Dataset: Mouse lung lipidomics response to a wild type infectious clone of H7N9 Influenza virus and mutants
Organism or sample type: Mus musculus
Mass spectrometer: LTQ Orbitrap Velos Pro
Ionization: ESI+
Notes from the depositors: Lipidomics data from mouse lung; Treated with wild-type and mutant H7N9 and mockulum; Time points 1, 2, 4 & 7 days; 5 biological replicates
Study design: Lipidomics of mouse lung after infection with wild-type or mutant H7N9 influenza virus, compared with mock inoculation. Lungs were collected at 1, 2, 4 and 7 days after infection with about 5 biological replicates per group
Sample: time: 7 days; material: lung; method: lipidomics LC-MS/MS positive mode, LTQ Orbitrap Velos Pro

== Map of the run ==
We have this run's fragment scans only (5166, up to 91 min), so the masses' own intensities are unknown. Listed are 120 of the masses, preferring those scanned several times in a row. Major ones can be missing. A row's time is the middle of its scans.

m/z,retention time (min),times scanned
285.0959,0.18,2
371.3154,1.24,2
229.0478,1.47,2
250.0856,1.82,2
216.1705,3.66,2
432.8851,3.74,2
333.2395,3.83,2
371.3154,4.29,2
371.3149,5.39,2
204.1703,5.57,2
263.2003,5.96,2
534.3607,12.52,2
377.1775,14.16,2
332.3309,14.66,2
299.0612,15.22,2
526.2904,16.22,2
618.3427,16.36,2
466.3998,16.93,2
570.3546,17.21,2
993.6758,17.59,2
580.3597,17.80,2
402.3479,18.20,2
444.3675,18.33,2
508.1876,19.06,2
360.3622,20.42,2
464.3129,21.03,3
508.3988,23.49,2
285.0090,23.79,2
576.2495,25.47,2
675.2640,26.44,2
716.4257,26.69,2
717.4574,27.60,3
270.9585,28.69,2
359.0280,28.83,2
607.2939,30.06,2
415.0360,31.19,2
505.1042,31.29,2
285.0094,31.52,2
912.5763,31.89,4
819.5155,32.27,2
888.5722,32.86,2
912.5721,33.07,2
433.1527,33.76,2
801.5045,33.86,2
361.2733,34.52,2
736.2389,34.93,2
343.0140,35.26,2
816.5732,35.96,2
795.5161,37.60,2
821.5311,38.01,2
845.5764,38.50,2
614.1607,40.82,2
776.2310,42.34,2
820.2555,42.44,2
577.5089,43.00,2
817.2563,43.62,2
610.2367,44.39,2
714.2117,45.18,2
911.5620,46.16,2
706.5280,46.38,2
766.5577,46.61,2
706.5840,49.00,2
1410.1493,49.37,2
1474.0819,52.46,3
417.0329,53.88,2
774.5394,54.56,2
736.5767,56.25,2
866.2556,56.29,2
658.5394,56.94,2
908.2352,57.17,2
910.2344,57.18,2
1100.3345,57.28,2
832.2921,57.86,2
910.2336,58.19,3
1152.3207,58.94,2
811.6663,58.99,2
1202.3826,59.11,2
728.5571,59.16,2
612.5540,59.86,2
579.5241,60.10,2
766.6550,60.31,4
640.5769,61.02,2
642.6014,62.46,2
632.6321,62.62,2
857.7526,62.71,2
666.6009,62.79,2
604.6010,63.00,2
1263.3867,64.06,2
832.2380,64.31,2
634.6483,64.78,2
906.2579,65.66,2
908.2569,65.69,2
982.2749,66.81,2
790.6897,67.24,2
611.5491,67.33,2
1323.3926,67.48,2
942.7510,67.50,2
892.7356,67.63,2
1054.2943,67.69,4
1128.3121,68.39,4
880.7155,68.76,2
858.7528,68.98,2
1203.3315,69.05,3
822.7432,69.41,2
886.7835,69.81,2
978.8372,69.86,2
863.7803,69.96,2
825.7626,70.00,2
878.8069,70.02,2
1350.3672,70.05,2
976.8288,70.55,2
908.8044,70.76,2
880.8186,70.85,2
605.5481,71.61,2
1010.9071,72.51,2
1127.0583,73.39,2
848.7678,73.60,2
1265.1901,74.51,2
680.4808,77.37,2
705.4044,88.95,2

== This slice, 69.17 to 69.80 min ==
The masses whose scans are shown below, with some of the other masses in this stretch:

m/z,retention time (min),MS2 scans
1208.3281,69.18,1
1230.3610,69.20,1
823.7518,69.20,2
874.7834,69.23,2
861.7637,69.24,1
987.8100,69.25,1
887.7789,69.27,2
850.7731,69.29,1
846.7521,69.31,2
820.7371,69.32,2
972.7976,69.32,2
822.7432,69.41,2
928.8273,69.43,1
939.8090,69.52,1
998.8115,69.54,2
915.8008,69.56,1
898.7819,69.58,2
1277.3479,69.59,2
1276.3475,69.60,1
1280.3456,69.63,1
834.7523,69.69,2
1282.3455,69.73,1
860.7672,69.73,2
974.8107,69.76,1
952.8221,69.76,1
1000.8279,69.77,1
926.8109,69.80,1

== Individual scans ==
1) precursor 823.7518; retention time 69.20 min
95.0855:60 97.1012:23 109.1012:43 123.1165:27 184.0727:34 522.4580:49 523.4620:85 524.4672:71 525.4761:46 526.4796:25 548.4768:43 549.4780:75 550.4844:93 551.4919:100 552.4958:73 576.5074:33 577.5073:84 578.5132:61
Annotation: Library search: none. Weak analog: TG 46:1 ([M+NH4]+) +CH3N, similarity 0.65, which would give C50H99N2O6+. Formula: undetermined. By mass alone: 123.1165 C9H15+, 109.1012 C8H13+, 97.1012 C7H13+, 95.0855 C7H11+.

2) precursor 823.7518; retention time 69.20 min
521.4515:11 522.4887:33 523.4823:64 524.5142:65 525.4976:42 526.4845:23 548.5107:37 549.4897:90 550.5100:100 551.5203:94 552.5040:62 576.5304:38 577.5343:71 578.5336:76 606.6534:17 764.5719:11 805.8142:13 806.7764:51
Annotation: Tentative composition C55H99O4+.

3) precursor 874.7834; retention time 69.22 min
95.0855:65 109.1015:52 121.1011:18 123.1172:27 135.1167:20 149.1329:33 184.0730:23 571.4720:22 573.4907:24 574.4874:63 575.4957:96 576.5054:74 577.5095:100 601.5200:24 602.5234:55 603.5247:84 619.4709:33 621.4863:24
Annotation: Ion formula C55H104NO6+; adduct and structure open.

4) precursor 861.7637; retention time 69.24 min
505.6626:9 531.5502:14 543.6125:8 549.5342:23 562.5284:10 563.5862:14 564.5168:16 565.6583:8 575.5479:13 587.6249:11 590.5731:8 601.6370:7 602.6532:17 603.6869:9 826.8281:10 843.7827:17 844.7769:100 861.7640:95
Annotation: Tentative composition C53H101N2O6+. This ion alone may not settle the call.

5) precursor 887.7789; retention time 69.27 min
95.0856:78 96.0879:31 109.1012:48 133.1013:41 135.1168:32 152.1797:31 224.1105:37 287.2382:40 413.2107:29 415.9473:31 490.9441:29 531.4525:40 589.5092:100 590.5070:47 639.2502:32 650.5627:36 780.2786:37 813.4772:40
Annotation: Tentative composition C55H103N2O6+. This ion alone may not settle the call.

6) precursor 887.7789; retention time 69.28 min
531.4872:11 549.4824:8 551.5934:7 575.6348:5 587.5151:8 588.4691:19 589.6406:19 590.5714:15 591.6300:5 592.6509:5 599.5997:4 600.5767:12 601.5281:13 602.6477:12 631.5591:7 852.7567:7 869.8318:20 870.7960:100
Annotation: Tentative composition C55H103N2O6+. This ion alone may not settle the call.

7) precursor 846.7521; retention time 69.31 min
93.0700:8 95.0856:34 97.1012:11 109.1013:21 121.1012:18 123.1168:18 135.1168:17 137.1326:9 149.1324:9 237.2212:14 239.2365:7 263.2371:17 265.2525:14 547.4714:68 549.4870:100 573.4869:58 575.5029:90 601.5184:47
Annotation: [M+NH4]+ of TG 50:3, C53H96O6 (rule-based lipid annotation).
Annotated peaks:
  m/z 601.5184 C39H69O4+
  m/z 575.5029 C37H67O4+
  m/z 573.4869 C37H65O4+
  m/z 549.4870 C35H65O4+
  m/z 547.4714 C35H63O4+
  m/z 265.2525 C18H33O+
  m/z 263.2371 C18H31O+
  m/z 239.2365 C16H31O+
  m/z 237.2212 C16H29O+
  m/z 149.1324 C11H17+
  m/z 137.1326 C10H17+
  m/z 135.1168 C10H15+
  m/z 123.1168 C9H15+
  m/z 121.1012 C9H13+
  m/z 109.1013 C8H13+
  m/z 97.1012 C7H13+
  m/z 95.0856 C7H11+
  m/z 93.0700 C7H9+

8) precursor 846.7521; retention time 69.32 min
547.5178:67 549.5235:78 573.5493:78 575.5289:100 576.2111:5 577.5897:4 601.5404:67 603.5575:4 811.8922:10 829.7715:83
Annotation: Tentative composition C53H100NO6+.
Annotated peaks:
  m/z 603.5575 C36H75O6+
  m/z 601.5404 C36H73O6+
  m/z 577.5897 C39H77O2+
  m/z 575.5289 C37H69NO3+•
  m/z 573.5493 C38H71NO2+•
  m/z 549.5235 C36H69O3+

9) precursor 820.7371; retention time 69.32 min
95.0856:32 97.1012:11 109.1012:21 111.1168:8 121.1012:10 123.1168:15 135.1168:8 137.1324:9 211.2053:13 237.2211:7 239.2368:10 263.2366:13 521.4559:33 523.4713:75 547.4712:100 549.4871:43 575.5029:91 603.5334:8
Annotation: Level 3: TG 48:2 | C51H94O6 | [M+NH4]+.
Annotated peaks:
  m/z 603.5334 C39H71O4+
  m/z 575.5029 C37H67O4+
  m/z 549.4871 C35H65O4+
  m/z 547.4712 C35H63O4+
  m/z 523.4713 C33H63O4+
  m/z 521.4559 C33H61O4+
  m/z 263.2366 C18H31O+
  m/z 239.2368 C16H31O+
  m/z 237.2211 C16H29O+
  m/z 211.2053 C14H27O+
  m/z 137.1324 C10H17+
  m/z 135.1168 C10H15+
  m/z 123.1168 C9H15+
  m/z 121.1012 C9H13+
  m/z 111.1168 C8H15+
  m/z 109.1012 C8H13+
  m/z 97.1012 C7H13+
  m/z 95.0856 C7H11+

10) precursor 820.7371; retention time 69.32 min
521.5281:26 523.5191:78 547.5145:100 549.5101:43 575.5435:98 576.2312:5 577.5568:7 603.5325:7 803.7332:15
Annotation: Ion formula C51H98NO6+; adduct and structure open. A better scan would help confirm this.

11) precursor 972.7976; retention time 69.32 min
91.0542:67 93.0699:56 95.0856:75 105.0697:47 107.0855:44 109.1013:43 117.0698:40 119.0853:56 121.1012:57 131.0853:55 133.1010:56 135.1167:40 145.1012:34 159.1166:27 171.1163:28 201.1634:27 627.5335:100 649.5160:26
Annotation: Lipid: TG 60:10 (C63H102O6, [M+NH4]+).
Annotated peaks:
  m/z 649.5160 C43H69O4+
  m/z 627.5335 C41H71O4+
  m/z 201.1634 C15H21+
  m/z 171.1163 C13H15+
  m/z 159.1166 C12H15+
  m/z 145.1012 C11H13+
  m/z 135.1167 C10H15+
  m/z 133.1010 C10H13+
  m/z 131.0853 C10H11+
  m/z 121.1012 C9H13+
  m/z 119.0853 C9H11+
  m/z 117.0698 C9H9+
  m/z 109.1013 C8H13+
  m/z 107.0855 C8H11+
  m/z 105.0697 C8H9+
  m/z 95.0856 C7H11+
  m/z 93.0699 C7H9+
  m/z 91.0542 C7H7+

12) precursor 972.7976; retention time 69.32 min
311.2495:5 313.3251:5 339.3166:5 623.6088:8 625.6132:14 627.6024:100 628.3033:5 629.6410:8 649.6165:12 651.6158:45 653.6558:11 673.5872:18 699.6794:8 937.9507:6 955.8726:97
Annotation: Tentative composition C63H106NO6+.

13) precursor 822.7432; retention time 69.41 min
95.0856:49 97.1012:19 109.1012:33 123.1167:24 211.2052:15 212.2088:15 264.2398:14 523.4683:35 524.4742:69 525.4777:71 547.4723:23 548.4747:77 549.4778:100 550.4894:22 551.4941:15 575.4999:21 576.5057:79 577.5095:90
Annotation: Tentative composition C51H98NO6+. The selected precursor is its M+2 isotope peak.

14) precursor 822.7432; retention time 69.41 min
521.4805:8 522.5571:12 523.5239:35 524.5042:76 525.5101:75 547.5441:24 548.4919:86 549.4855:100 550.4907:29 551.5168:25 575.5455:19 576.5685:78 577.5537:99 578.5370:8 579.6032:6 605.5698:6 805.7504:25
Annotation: Tentative composition C51H98NO6+. The selected precursor is its M+2 isotope peak.

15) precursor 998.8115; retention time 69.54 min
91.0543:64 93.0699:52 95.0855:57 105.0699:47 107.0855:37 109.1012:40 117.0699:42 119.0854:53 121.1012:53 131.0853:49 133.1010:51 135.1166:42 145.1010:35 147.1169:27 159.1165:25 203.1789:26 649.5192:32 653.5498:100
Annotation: triacylglycerol; TG 62:11; C65H104O6; [M+NH4]+.
Annotated peaks:
  m/z 653.5498 C43H73O4+
  m/z 649.5192 C43H69O4+
  m/z 203.1789 C15H23+
  m/z 159.1165 C12H15+
  m/z 147.1169 C11H15+
  m/z 145.1010 C11H13+
  m/z 135.1166 C10H15+
  m/z 133.1010 C10H13+
  m/z 131.0853 C10H11+
  m/z 121.1012 C9H13+
  m/z 119.0854 C9H11+
  m/z 117.0699 C9H9+
  m/z 109.1012 C8H13+
  m/z 107.0855 C8H11+
  m/z 105.0699 C8H9+
  m/z 95.0855 C7H11+
  m/z 93.0699 C7H9+
  m/z 91.0543 C7H7+

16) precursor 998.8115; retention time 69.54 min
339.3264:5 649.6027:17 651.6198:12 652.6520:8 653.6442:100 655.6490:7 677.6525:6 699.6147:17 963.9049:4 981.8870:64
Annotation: Tentative composition C65H108NO6+. A better scan would help confirm this.
Annotated peaks:
  m/z 699.6147 C45H81NO4+•
  m/z 653.6442 C42H85O4+
  m/z 339.3264 C22H43O2+

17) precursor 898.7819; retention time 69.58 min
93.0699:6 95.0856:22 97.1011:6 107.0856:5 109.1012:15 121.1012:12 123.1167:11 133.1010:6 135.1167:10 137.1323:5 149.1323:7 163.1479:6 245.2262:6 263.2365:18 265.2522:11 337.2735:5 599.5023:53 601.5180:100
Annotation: [M+NH4]+ of TG 54:5, C57H100O6 (rule-based lipid annotation).
Annotated peaks:
  m/z 601.5180 C39H69O4+
  m/z 599.5023 C39H67O4+
  m/z 337.2735 C21H37O3+
  m/z 265.2522 C18H33O+
  m/z 263.2365 C18H31O+
  m/z 245.2262 C18H29+
  m/z 163.1479 C12H19+
  m/z 149.1323 C11H17+
  m/z 137.1323 C10H17+
  m/z 135.1167 C10H15+
  m/z 133.1010 C10H13+
  m/z 123.1167 C9H15+
  m/z 121.1012 C9H13+
  m/z 109.1012 C8H13+
  m/z 107.0856 C8H11+
  m/z 97.1011 C7H13+
  m/z 95.0856 C7H11+
  m/z 93.0699 C7H9+

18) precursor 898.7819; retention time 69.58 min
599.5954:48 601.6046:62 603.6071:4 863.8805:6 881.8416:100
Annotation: Ion formula C57H104NO6+; adduct and structure open. A better scan would help confirm this.

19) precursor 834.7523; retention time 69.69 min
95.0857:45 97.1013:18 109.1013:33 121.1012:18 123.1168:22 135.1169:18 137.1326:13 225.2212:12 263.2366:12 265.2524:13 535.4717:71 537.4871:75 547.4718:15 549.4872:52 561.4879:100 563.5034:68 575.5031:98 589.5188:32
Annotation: triacylglycerol; TG 49:2; C52H96O6; [M+NH4]+.
Annotated peaks:
  m/z 589.5188 C38H69O4+
  m/z 575.5031 C37H67O4+
  m/z 563.5034 C36H67O4+
  m/z 561.4879 C36H65O4+
  m/z 549.4872 C35H65O4+
  m/z 547.4718 C35H63O4+
  m/z 537.4871 C34H65O4+
  m/z 535.4717 C34H63O4+
  m/z 265.2524 C18H33O+
  m/z 263.2366 C18H31O+
  m/z 225.2212 C15H29O+
  m/z 137.1326 C10H17+
  m/z 135.1169 C10H15+
  m/z 123.1168 C9H15+
  m/z 121.1012 C9H13+
  m/z 109.1013 C8H13+
  m/z 97.1013 C7H13+
  m/z 95.0857 C7H11+

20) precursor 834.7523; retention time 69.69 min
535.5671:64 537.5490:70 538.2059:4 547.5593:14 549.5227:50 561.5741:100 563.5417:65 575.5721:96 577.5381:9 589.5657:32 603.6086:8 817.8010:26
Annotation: Tentative composition C52H100NO6+.

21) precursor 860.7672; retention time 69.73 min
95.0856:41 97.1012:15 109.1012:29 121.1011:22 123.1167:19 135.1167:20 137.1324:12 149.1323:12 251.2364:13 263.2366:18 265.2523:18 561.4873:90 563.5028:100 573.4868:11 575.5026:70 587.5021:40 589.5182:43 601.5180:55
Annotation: Lipid: TG 51:3 (C54H98O6, [M+NH4]+).
Annotated peaks:
  m/z 601.5180 C39H69O4+
  m/z 589.5182 C38H69O4+
  m/z 587.5021 C38H67O4+
  m/z 575.5026 C37H67O4+
  m/z 573.4868 C37H65O4+
  m/z 563.5028 C36H67O4+
  m/z 561.4873 C36H65O4+
  m/z 265.2523 C18H33O+
  m/z 263.2366 C18H31O+
  m/z 251.2364 C17H31O+
  m/z 149.1323 C11H17+
  m/z 137.1324 C10H17+
  m/z 135.1167 C10H15+
  m/z 123.1167 C9H15+
  m/z 121.1011 C9H13+
  m/z 109.1012 C8H13+
  m/z 97.1012 C7H13+
  m/z 95.0856 C7H11+

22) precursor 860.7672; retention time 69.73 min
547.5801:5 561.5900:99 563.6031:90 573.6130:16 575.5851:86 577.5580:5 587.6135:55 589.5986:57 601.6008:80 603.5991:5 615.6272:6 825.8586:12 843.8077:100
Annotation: Tentative composition C54H102NO6+.

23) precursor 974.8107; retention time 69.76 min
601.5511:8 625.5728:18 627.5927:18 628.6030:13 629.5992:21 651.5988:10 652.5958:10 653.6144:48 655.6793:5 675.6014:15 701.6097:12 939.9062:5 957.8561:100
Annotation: Tentative composition C63H108NO6+. A better scan would help confirm this.

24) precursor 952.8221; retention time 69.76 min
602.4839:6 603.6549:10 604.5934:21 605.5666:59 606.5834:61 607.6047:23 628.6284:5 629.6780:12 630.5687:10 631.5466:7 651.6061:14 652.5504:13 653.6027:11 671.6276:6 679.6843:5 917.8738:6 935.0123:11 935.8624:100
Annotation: Tentative composition C61H108NO6+. Class: Glycerolipids. The selected precursor is its M+2 isotope peak.

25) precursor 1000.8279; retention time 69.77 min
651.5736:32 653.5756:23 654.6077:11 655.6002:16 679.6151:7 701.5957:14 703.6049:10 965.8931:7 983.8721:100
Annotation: Tentative composition C65H110NO6+. A better scan would help confirm this.
Annotated peaks:
  m/z 703.6049 C48H79O3+
  m/z 701.5957 C44H79NO5+•
  m/z 679.6151 C50H79+
  m/z 655.6002 C44H79O3+
  m/z 654.6077 C48H78+•
  m/z 653.5756 C43H75NO3+•

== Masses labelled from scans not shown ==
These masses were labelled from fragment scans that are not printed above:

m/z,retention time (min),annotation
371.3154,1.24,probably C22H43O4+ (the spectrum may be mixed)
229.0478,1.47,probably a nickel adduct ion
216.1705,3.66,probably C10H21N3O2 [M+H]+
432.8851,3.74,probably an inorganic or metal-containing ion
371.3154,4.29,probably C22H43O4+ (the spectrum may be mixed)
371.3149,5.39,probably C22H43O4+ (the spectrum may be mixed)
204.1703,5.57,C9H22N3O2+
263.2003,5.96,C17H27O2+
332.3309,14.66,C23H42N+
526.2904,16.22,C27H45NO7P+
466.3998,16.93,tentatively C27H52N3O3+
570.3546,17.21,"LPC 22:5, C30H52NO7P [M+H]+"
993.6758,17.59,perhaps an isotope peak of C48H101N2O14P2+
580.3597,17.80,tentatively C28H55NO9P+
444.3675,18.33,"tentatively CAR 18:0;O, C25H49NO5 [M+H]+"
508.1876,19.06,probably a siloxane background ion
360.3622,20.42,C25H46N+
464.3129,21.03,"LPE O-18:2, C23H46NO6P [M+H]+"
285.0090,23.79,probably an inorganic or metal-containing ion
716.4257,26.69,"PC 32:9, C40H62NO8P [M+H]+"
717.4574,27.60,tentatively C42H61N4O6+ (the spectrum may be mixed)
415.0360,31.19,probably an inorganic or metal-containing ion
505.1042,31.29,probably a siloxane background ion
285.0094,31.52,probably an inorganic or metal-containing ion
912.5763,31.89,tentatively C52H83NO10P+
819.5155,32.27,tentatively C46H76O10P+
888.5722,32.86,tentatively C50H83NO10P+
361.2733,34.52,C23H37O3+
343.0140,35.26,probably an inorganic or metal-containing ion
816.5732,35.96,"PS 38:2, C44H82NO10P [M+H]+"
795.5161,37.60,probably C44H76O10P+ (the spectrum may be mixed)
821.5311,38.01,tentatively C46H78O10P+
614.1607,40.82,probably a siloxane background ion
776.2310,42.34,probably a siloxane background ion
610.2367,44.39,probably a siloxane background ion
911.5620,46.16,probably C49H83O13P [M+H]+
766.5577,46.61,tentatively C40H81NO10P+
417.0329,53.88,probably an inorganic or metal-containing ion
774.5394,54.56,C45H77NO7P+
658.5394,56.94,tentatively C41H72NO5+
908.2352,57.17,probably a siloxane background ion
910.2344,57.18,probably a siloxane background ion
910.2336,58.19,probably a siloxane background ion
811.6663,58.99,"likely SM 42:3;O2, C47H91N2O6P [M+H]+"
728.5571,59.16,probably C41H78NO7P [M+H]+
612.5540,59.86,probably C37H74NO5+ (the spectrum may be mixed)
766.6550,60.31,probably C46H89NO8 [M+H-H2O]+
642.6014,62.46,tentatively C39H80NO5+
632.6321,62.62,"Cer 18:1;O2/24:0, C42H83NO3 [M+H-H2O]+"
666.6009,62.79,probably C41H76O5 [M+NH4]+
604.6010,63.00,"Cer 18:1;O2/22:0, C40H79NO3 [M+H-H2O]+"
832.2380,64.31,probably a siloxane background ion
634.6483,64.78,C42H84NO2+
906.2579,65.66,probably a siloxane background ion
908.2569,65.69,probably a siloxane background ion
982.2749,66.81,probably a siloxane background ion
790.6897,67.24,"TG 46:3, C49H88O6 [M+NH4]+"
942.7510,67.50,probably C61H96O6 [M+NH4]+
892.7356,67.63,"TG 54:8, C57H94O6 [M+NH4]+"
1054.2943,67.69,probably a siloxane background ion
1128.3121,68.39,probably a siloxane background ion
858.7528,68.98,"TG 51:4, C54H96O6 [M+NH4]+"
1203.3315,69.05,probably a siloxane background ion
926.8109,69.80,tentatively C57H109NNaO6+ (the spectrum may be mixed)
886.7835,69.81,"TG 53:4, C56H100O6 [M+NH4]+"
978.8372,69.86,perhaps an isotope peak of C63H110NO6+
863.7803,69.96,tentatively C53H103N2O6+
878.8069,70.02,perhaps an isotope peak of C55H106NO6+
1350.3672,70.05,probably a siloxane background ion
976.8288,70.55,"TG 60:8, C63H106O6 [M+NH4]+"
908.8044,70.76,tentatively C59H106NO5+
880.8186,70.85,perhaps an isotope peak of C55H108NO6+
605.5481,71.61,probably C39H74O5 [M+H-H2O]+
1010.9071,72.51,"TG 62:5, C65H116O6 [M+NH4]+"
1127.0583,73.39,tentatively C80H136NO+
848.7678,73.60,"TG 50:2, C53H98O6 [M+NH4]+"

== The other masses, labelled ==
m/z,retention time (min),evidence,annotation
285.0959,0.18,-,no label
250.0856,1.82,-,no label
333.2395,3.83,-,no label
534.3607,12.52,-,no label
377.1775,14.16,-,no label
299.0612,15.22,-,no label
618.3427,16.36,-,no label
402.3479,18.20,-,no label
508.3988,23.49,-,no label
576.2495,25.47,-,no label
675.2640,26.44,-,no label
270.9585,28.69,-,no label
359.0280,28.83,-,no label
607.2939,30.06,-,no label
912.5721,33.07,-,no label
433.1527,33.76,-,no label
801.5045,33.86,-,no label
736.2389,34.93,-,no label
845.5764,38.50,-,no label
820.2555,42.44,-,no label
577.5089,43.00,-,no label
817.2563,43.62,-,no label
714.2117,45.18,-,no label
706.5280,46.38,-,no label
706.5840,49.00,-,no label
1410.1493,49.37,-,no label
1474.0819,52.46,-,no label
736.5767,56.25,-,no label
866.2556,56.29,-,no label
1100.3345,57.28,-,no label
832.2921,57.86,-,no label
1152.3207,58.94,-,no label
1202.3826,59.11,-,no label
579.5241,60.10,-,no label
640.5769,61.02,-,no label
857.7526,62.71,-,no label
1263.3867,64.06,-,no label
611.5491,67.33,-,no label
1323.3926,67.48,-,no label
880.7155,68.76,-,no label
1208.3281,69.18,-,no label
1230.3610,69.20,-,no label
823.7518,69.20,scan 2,tentatively C55H99O4+
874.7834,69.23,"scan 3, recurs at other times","probably C55H104NO6+ (perhaps background, or a peak's tail)"
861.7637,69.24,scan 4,tentatively C53H101N2O6+
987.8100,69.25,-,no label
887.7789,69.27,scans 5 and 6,tentatively C55H103N2O6+
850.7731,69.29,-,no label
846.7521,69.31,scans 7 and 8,"TG 50:3, C53H96O6 [M+NH4]+"
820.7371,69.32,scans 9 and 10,"TG 48:2, C51H94O6 [M+NH4]+"
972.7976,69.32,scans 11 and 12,"TG 60:10, C63H102O6 [M+NH4]+"
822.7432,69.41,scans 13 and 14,perhaps an isotope peak of C51H98NO6+
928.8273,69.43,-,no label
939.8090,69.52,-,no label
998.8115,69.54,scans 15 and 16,"TG 62:11, C65H104O6 [M+NH4]+"
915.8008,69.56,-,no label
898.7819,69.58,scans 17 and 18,"TG 54:5, C57H100O6 [M+NH4]+"
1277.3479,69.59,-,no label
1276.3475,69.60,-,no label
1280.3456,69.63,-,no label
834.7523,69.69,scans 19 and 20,"TG 49:2, C52H96O6 [M+NH4]+"
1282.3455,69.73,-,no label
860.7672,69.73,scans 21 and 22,"TG 51:3, C54H98O6 [M+NH4]+"
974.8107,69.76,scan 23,tentatively C63H108NO6+
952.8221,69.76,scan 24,perhaps an isotope peak of C61H108NO6+
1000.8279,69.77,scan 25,tentatively C65H110NO6+
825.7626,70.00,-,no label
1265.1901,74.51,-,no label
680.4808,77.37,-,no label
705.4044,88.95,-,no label